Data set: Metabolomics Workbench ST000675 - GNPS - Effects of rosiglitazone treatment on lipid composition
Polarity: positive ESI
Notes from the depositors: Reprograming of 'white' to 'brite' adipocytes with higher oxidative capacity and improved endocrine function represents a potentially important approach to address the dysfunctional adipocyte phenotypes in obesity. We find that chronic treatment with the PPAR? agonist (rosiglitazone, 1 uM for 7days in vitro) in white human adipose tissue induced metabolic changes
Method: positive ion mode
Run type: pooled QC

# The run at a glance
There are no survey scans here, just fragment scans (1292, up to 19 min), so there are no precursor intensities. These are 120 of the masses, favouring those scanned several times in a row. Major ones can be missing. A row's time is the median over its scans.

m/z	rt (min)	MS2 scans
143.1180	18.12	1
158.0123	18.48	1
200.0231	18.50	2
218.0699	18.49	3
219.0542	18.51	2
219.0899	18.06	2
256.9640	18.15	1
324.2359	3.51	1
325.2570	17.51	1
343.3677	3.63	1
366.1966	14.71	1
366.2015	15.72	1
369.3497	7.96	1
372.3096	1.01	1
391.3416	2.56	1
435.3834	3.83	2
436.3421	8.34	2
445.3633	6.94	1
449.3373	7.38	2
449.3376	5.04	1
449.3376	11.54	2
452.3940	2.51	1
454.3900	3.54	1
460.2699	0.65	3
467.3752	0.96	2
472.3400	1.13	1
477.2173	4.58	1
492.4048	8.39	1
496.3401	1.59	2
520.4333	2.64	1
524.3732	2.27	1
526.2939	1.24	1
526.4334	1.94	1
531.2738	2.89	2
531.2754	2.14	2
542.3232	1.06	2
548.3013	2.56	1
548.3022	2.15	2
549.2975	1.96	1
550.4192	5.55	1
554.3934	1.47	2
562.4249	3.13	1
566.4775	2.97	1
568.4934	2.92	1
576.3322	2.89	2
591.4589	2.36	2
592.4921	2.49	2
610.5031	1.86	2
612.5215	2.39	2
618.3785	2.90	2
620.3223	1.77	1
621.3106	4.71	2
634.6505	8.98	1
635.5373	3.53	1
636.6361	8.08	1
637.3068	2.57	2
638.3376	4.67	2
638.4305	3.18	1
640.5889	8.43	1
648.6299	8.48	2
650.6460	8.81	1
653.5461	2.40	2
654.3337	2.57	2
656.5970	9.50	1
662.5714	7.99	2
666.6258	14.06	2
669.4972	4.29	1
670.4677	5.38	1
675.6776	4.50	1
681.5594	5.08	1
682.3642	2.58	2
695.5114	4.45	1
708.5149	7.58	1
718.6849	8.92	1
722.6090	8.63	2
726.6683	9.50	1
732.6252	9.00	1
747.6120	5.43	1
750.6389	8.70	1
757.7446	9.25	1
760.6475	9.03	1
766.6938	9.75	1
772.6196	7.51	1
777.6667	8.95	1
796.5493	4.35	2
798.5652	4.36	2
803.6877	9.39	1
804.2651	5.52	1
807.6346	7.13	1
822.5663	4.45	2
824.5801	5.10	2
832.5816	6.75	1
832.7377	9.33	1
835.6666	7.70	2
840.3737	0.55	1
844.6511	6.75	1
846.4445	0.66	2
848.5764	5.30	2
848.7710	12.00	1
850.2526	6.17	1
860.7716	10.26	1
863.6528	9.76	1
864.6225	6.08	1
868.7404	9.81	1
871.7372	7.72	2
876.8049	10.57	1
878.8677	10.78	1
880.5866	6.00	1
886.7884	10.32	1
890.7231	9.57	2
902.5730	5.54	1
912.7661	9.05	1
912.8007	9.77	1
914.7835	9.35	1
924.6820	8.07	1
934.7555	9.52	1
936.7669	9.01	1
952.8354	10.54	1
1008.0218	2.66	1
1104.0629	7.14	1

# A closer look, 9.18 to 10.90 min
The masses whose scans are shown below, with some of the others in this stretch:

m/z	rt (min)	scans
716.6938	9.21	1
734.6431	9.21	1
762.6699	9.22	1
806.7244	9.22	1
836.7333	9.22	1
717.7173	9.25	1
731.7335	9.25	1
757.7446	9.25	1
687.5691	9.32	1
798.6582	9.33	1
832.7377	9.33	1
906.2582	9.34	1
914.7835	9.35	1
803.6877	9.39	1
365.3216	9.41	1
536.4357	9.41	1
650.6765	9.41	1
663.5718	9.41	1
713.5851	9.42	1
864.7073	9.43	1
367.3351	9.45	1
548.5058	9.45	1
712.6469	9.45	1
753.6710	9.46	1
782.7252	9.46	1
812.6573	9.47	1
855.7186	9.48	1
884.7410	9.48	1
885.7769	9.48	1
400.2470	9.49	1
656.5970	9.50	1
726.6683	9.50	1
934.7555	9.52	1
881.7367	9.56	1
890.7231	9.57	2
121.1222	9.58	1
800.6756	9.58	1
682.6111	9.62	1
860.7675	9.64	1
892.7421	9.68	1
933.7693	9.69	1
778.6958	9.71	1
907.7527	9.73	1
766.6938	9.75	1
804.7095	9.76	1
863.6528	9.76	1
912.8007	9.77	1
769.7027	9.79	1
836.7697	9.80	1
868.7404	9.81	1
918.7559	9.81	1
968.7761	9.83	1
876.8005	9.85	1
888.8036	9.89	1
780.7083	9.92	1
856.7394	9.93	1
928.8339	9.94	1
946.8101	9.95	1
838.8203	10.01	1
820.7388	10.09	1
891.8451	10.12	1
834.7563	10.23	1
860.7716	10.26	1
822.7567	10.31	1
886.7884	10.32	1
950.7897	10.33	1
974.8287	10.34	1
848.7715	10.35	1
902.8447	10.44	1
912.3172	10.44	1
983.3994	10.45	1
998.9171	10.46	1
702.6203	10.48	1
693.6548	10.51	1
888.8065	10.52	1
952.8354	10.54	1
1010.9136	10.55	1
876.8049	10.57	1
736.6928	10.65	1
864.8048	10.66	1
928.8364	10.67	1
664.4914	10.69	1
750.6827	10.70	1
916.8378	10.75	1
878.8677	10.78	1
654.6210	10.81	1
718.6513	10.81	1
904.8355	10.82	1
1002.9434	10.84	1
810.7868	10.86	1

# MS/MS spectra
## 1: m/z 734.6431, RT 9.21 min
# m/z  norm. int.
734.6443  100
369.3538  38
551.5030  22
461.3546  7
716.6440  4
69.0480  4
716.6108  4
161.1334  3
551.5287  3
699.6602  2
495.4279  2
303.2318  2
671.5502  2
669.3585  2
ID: Ion formula probably C49H84NO3+.
Peaks:
- m/z 161.1334 C12H17+
- m/z 303.2318 C20H31O2+
- m/z 369.3538 C27H45+
- m/z 734.6443 precursor

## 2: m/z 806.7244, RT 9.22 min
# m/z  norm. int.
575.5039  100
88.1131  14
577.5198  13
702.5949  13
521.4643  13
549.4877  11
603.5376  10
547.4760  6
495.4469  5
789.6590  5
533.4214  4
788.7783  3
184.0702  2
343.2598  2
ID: The ion is C50H96NO6+. Class: Glycerolipids.
Peaks:
- m/z 547.4760 C35H63O4+
- m/z 549.4877 C35H65O4+
- m/z 575.5039 C37H67O4+
- m/z 577.5198 C37H69O4+
- m/z 603.5376 C39H71O4+

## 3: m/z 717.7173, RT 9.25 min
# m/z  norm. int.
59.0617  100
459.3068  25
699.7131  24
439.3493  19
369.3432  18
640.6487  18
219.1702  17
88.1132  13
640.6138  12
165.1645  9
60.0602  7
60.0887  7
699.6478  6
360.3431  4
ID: Fragments with one fitting formula: 165.1645 C12H21+, 88.1132 C5H14N+.

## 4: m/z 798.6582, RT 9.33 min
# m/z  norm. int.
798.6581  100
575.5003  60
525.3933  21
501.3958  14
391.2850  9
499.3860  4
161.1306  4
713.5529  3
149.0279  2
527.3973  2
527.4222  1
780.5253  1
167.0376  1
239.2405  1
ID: Ion formula probably C50H88NO6+.

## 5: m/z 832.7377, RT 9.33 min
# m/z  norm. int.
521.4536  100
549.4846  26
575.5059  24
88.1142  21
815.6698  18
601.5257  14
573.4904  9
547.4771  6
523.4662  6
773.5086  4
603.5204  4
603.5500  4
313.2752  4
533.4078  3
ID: Ion formula probably C52H98NO6+. This scan alone may not settle the call.

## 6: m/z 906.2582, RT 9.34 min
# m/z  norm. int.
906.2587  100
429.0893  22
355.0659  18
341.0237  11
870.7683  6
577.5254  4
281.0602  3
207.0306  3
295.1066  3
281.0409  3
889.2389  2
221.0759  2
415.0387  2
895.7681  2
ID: Reads as siloxane background ion.

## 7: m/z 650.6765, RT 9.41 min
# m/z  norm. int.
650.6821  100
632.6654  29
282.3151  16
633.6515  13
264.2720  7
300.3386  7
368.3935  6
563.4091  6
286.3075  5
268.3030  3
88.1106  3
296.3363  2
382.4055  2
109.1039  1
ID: Mass differences fit NH3 to 633.6515, H2O to 632.6654.

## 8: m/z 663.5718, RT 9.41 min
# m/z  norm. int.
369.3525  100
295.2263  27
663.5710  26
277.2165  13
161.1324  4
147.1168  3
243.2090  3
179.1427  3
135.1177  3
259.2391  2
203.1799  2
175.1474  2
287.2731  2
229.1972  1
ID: Likely formula C45H74O3 ([M+H]+, ion C45H75O3+). Class: Steroids and steroid derivatives.
Candidates for C45H74O3 [M+H]+, with the chance of each:
- 0.14 CCCCCc1oc(CCCCCCC(=O)OC2CCC3(C)C(=CCC4C3CCC3(C)C(C(C)CCCC(C)C)CCC43)C2)c(C)c1C
- 0.86 not listed
Peaks:
- m/z 277.2165 C18H29O2+
- m/z 295.2263 C18H31O3+
- m/z 369.3525 C27H45+
- m/z 663.5710 precursor

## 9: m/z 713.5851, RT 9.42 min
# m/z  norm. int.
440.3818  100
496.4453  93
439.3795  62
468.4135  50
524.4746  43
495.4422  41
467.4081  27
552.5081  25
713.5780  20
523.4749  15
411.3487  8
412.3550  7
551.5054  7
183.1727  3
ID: The ion is C47H78NaO3+. Another ion of the same compound would help confirm this. Much of the strong signal is not assigned to this ion.

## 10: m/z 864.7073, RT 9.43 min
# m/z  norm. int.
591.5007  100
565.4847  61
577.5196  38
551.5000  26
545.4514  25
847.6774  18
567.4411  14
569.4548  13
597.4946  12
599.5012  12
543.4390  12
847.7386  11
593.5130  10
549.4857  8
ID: Ion formula probably C55H94NO6+.
Peaks:
- m/z 565.4847 C35H65O5+
- m/z 567.4411 C37H59O4+
- m/z 577.5196 C37H69O4+
- m/z 591.5007 C37H67O5+
- m/z 593.5130 C37H69O5+

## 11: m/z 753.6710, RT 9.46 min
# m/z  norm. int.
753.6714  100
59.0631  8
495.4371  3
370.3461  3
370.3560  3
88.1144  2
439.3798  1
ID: Ion formula probably C45H89N2O6+. Another ion of the same compound would help confirm this.

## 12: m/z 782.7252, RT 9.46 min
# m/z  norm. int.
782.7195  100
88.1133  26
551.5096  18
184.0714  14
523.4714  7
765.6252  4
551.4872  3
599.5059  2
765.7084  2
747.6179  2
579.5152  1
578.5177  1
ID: Precursor ion composition C48H96NO6+; no structure assigned.
Peaks:
- m/z 88.1133 C5H14N+
- m/z 523.4714 C33H63O4+
- m/z 782.7195 precursor

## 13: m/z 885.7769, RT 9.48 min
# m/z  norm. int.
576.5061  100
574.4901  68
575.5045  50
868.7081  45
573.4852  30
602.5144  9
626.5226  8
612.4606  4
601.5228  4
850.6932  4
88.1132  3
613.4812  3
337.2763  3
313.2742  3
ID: Ion formula probably C56H102NO6+. What was isolated is the M+1 isotope of that ion.

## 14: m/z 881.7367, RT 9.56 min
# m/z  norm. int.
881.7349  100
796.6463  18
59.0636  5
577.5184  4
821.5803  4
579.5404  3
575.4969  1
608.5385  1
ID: Ion formula probably C55H97N2O6+. Another ion of the same compound would help confirm this.
Peaks:
- m/z 575.4969 C39H63N2O+
- m/z 796.6463 C50H86NO6+ (C5H11N lost)
- m/z 881.7349 precursor

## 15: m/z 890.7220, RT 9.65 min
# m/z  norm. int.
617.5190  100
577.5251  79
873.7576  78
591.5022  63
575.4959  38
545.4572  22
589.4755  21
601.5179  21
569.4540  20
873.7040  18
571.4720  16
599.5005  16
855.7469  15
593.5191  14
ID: The ion is C57H96NO6+. Class: Glycerolipids.
Peaks:
- m/z 545.4572 C35H61O4+
- m/z 571.4720 C37H63O4+
- m/z 575.4959 C36H65NO4+•
- m/z 577.5251 C40H67NO+•
- m/z 589.4755 C36H63NO5+•
- m/z 591.5022 C37H67O5+
- m/z 601.5179 C39H69O4+
- m/z 873.7040 C57H93O6+ (NH3 lost)

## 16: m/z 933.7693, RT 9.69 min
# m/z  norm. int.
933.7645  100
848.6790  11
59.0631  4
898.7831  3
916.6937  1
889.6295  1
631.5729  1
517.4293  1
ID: The ion is C59H101N2O6+. Another ion of the same compound would help confirm this.
Peaks:
- m/z 848.6790 C54H90NO6+ (C5H11N lost)
- m/z 933.7645 precursor

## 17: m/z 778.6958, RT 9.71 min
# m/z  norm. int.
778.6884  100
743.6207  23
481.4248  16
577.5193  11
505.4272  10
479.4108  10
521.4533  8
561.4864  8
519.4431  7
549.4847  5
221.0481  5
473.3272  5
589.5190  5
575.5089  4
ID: The ion is best explained as C48H92NO6+.
Peaks:
- m/z 479.4108 C30H55O4+
- m/z 481.4248 C30H57O4+
- m/z 505.4272 C32H57O4+
- m/z 519.4431 C33H59O4+
- m/z 561.4864 C36H65O4+
- m/z 575.5089 C37H67O4+
- m/z 577.5193 C37H69O4+
- m/z 589.5190 C38H69O4+
- m/z 778.6884 precursor

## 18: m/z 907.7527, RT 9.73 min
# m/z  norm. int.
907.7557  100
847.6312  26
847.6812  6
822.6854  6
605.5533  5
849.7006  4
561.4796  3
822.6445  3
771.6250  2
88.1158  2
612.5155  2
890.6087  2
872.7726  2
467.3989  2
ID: Ion formula probably C57H99N2O6+. Another ion of the same compound would help confirm this.

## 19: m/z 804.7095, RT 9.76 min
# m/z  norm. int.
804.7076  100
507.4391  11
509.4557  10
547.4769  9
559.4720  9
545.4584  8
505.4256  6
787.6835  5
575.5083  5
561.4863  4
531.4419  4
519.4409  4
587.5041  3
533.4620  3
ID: The ion is C50H94NO6+. Class: Glycerolipids.
Peaks:
- m/z 505.4256 C32H57O4+
- m/z 509.4557 C32H61O4+
- m/z 519.4409 C33H59O4+
- m/z 531.4419 C34H59O4+
- m/z 545.4584 C35H61O4+
- m/z 547.4769 C35H63O4+
- m/z 559.4720 C36H63O4+
- m/z 561.4863 C36H65O4+
- m/z 575.5083 C37H67O4+
- m/z 587.5041 C38H67O4+
- m/z 787.6835 C50H91O6+ (NH3 lost)
- m/z 804.7076 precursor

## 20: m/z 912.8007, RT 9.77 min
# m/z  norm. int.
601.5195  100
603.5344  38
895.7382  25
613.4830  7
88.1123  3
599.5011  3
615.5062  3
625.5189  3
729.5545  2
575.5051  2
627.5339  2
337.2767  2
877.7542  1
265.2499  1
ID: Lipid: TG 55:5 (C58H102O6, [M+NH4]+).
Peaks:
- m/z 601.5195 C39H69O4+
- m/z 603.5344 C39H71O4+
- m/z 613.4830 C39H65O5+

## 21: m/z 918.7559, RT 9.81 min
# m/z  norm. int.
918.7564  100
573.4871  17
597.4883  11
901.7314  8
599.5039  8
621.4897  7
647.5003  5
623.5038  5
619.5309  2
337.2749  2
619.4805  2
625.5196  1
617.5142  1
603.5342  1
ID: triacylglycerol; TG 56:9; C59H96O6; [M+NH4]+.
Peaks:
- m/z 337.2749 C21H37O3+
- m/z 573.4871 C37H65O4+
- m/z 597.4883 C39H65O4+
- m/z 599.5039 C39H67O4+
- m/z 603.5342 C39H71O4+
- m/z 617.5142 C39H69O5+
- m/z 619.5309 C39H71O5+
- m/z 621.4897 C41H65O4+
- m/z 623.5038 C41H67O4+
- m/z 625.5196 C41H69O4+
- m/z 901.7314 C59H97O6+ (NH3 lost)
- m/z 918.7564 precursor

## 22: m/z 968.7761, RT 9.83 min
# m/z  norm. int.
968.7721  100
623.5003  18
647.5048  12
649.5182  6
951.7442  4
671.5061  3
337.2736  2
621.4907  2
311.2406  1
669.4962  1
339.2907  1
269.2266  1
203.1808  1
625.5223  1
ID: Level 3: TG 60:12 | C63H98O6 | [M+NH4]+.
Peaks:
- m/z 269.2266 C20H29+
- m/z 337.2736 C21H37O3+
- m/z 339.2907 C21H39O3+
- m/z 621.4907 C41H65O4+
- m/z 647.5048 C43H67O4+
- m/z 649.5182 C43H69O4+
- m/z 671.5061 C45H67O4+
- m/z 951.7442 C63H99O6+ (NH3 lost)
- m/z 968.7721 precursor

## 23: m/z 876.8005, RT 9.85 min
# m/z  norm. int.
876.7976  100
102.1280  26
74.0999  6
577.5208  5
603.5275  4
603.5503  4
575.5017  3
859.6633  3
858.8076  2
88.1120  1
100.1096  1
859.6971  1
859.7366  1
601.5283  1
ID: Ion formula probably C55H106NO6+. This scan alone may not settle the call.
Peaks:
- m/z 577.5208 C37H69O4+
- m/z 603.5275 C38H69NO4+•
- m/z 876.7976 precursor

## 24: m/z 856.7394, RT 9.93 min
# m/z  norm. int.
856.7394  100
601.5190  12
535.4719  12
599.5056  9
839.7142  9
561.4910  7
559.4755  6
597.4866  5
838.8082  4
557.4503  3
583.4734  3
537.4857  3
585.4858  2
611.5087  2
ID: Level 3: TG 51:5 | C54H94O6 | [M+NH4]+.
Peaks:
- m/z 535.4719 C34H63O4+
- m/z 559.4755 C36H63O4+
- m/z 561.4910 C36H65O4+
- m/z 583.4734 C38H63O4+
- m/z 597.4866 C39H65O4+
- m/z 599.5056 C39H67O4+
- m/z 601.5190 C39H69O4+
- m/z 611.5087 C40H67O4+
- m/z 839.7142 C54H95O6+ (NH3 lost)
- m/z 856.7394 precursor

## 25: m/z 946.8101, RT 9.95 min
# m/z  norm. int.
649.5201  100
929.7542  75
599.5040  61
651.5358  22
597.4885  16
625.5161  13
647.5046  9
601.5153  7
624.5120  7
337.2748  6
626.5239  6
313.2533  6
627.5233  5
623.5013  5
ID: Ion formula probably C56H109NNaO8+. Another ion of the same compound would help confirm this.

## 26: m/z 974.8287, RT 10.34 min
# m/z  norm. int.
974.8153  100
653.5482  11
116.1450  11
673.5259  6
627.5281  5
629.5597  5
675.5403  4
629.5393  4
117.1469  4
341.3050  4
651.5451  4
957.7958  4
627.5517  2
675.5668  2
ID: Not annotated.

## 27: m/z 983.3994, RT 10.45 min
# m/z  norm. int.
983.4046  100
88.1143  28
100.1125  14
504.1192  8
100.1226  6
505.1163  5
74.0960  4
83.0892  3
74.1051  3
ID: Fragments with one fitting formula: 100.1125 C6H14N+, 74.0960 C4H12N+.

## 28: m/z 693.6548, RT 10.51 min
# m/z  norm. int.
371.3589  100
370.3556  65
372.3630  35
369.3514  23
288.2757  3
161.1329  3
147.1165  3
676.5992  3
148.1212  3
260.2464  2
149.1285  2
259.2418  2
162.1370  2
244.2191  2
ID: Ion formula probably C48H85O2+. Much of the strong signal is not assigned to this ion.

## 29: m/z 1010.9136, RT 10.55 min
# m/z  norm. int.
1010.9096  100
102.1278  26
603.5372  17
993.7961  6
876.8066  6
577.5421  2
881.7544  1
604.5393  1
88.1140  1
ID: Ion formula probably C65H120NO6+.
Peaks:
- m/z 603.5372 C39H71O4+
- m/z 876.8066 C55H106NO6+
- m/z 1010.9096 precursor

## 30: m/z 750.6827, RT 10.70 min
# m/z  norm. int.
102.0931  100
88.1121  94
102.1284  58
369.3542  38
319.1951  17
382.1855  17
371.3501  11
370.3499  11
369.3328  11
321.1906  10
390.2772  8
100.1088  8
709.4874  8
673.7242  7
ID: Fragments with one fitting formula: 102.1284 C6H16N+, 88.1121 C5H14N+.

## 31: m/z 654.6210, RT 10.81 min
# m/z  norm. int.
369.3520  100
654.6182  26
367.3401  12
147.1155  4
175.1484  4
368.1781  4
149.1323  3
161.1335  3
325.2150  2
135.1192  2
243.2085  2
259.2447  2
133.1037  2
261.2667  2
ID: Level 3: CE 17:1 | C44H76O2 | [M+NH4]+.
Peaks:
- m/z 175.1484 C13H19+
- m/z 369.3520 C27H45+
- m/z 654.6182 precursor

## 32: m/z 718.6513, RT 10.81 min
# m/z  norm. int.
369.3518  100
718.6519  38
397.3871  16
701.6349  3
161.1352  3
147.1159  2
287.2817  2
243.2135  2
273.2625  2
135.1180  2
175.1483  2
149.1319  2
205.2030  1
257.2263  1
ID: Fragments are those of a cholesteryl ester. Mass fits CE 22:4, C49H80O2, as [M+NH4]+.
Peaks:
- m/z 369.3518 C27H45+
- m/z 718.6519 precursor

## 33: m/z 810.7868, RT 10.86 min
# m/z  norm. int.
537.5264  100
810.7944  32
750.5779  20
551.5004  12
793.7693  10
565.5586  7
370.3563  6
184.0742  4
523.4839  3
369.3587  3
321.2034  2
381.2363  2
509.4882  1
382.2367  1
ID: Ion formula probably C51H104NO5+.
Peaks:
- m/z 537.5264 C35H69O3+
- m/z 565.5586 C37H73O3+
- m/z 793.7693 C51H101O5+ (NH3 lost)
- m/z 810.7944 precursor

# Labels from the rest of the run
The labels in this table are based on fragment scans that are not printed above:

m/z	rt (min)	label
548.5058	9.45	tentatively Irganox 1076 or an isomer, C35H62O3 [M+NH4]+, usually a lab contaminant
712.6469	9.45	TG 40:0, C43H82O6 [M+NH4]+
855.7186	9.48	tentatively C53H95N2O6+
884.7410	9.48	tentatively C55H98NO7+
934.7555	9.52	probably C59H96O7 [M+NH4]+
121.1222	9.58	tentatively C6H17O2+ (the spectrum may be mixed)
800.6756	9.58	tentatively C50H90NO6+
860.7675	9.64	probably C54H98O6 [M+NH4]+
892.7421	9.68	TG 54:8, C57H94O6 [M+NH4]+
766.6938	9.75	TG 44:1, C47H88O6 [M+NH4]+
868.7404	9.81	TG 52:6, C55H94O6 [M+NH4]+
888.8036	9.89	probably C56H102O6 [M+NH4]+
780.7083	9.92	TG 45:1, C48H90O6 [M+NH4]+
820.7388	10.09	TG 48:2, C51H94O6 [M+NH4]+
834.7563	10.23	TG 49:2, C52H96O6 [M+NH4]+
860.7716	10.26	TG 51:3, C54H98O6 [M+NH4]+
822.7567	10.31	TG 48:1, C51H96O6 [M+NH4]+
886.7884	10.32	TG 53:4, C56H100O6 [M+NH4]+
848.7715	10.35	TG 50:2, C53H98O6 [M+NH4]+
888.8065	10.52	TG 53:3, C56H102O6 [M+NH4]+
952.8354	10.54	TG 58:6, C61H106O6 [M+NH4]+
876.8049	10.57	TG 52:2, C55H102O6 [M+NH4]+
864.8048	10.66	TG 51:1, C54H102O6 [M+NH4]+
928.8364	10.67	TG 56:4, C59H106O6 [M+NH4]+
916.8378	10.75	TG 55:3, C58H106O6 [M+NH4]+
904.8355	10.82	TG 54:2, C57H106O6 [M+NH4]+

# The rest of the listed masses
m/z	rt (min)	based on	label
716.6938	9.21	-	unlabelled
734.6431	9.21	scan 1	tentatively C49H84NO3+
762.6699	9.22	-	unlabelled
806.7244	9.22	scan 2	C50H96NO6+
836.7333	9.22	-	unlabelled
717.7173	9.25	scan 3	unlabelled
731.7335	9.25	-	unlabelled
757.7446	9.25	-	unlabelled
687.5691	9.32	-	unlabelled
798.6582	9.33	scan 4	tentatively C50H88NO6+
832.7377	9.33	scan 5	tentatively C52H98NO6+
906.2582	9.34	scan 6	probably a siloxane background ion
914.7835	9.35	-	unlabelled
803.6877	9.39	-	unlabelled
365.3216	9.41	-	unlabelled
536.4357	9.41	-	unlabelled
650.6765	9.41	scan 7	unlabelled
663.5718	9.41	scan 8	probably C45H74O3 [M+H]+
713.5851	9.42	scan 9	probably C47H78NaO3+ (the spectrum may be mixed)
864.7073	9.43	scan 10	tentatively C55H94NO6+
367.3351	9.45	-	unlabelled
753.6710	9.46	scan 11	tentatively C45H89N2O6+
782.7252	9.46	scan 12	C48H96NO6+
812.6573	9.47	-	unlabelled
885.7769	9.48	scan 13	perhaps an isotope peak of C56H102NO6+
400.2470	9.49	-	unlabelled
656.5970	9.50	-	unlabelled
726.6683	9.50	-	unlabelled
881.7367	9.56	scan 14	tentatively C55H97N2O6+
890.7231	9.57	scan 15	C57H96NO6+
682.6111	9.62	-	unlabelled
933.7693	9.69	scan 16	probably C59H101N2O6+
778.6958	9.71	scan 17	C48H92NO6+
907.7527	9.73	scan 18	tentatively C57H99N2O6+
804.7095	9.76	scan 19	C50H94NO6+
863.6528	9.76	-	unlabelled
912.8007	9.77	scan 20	TG 55:5, C58H102O6 [M+NH4]+
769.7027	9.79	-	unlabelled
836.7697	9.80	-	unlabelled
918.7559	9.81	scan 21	TG 56:9, C59H96O6 [M+NH4]+
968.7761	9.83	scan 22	TG 60:12, C63H98O6 [M+NH4]+
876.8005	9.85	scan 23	tentatively C55H106NO6+
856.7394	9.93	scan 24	TG 51:5, C54H94O6 [M+NH4]+
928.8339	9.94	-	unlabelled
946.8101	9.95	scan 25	tentatively C56H109NNaO8+
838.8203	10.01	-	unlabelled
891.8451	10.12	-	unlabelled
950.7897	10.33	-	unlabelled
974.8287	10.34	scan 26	unlabelled
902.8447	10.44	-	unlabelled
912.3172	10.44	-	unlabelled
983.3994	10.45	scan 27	unlabelled
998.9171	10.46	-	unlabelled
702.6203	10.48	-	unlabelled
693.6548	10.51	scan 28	tentatively C48H85O2+ (the spectrum may be mixed)
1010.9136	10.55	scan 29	tentatively C65H120NO6+
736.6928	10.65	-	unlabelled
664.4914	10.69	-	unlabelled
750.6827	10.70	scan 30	unlabelled
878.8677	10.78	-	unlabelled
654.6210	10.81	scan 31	CE 17:1, C44H76O2 [M+NH4]+
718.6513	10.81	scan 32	CE 22:4, C49H80O2 [M+NH4]+
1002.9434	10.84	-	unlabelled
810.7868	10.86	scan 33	tentatively C51H104NO5+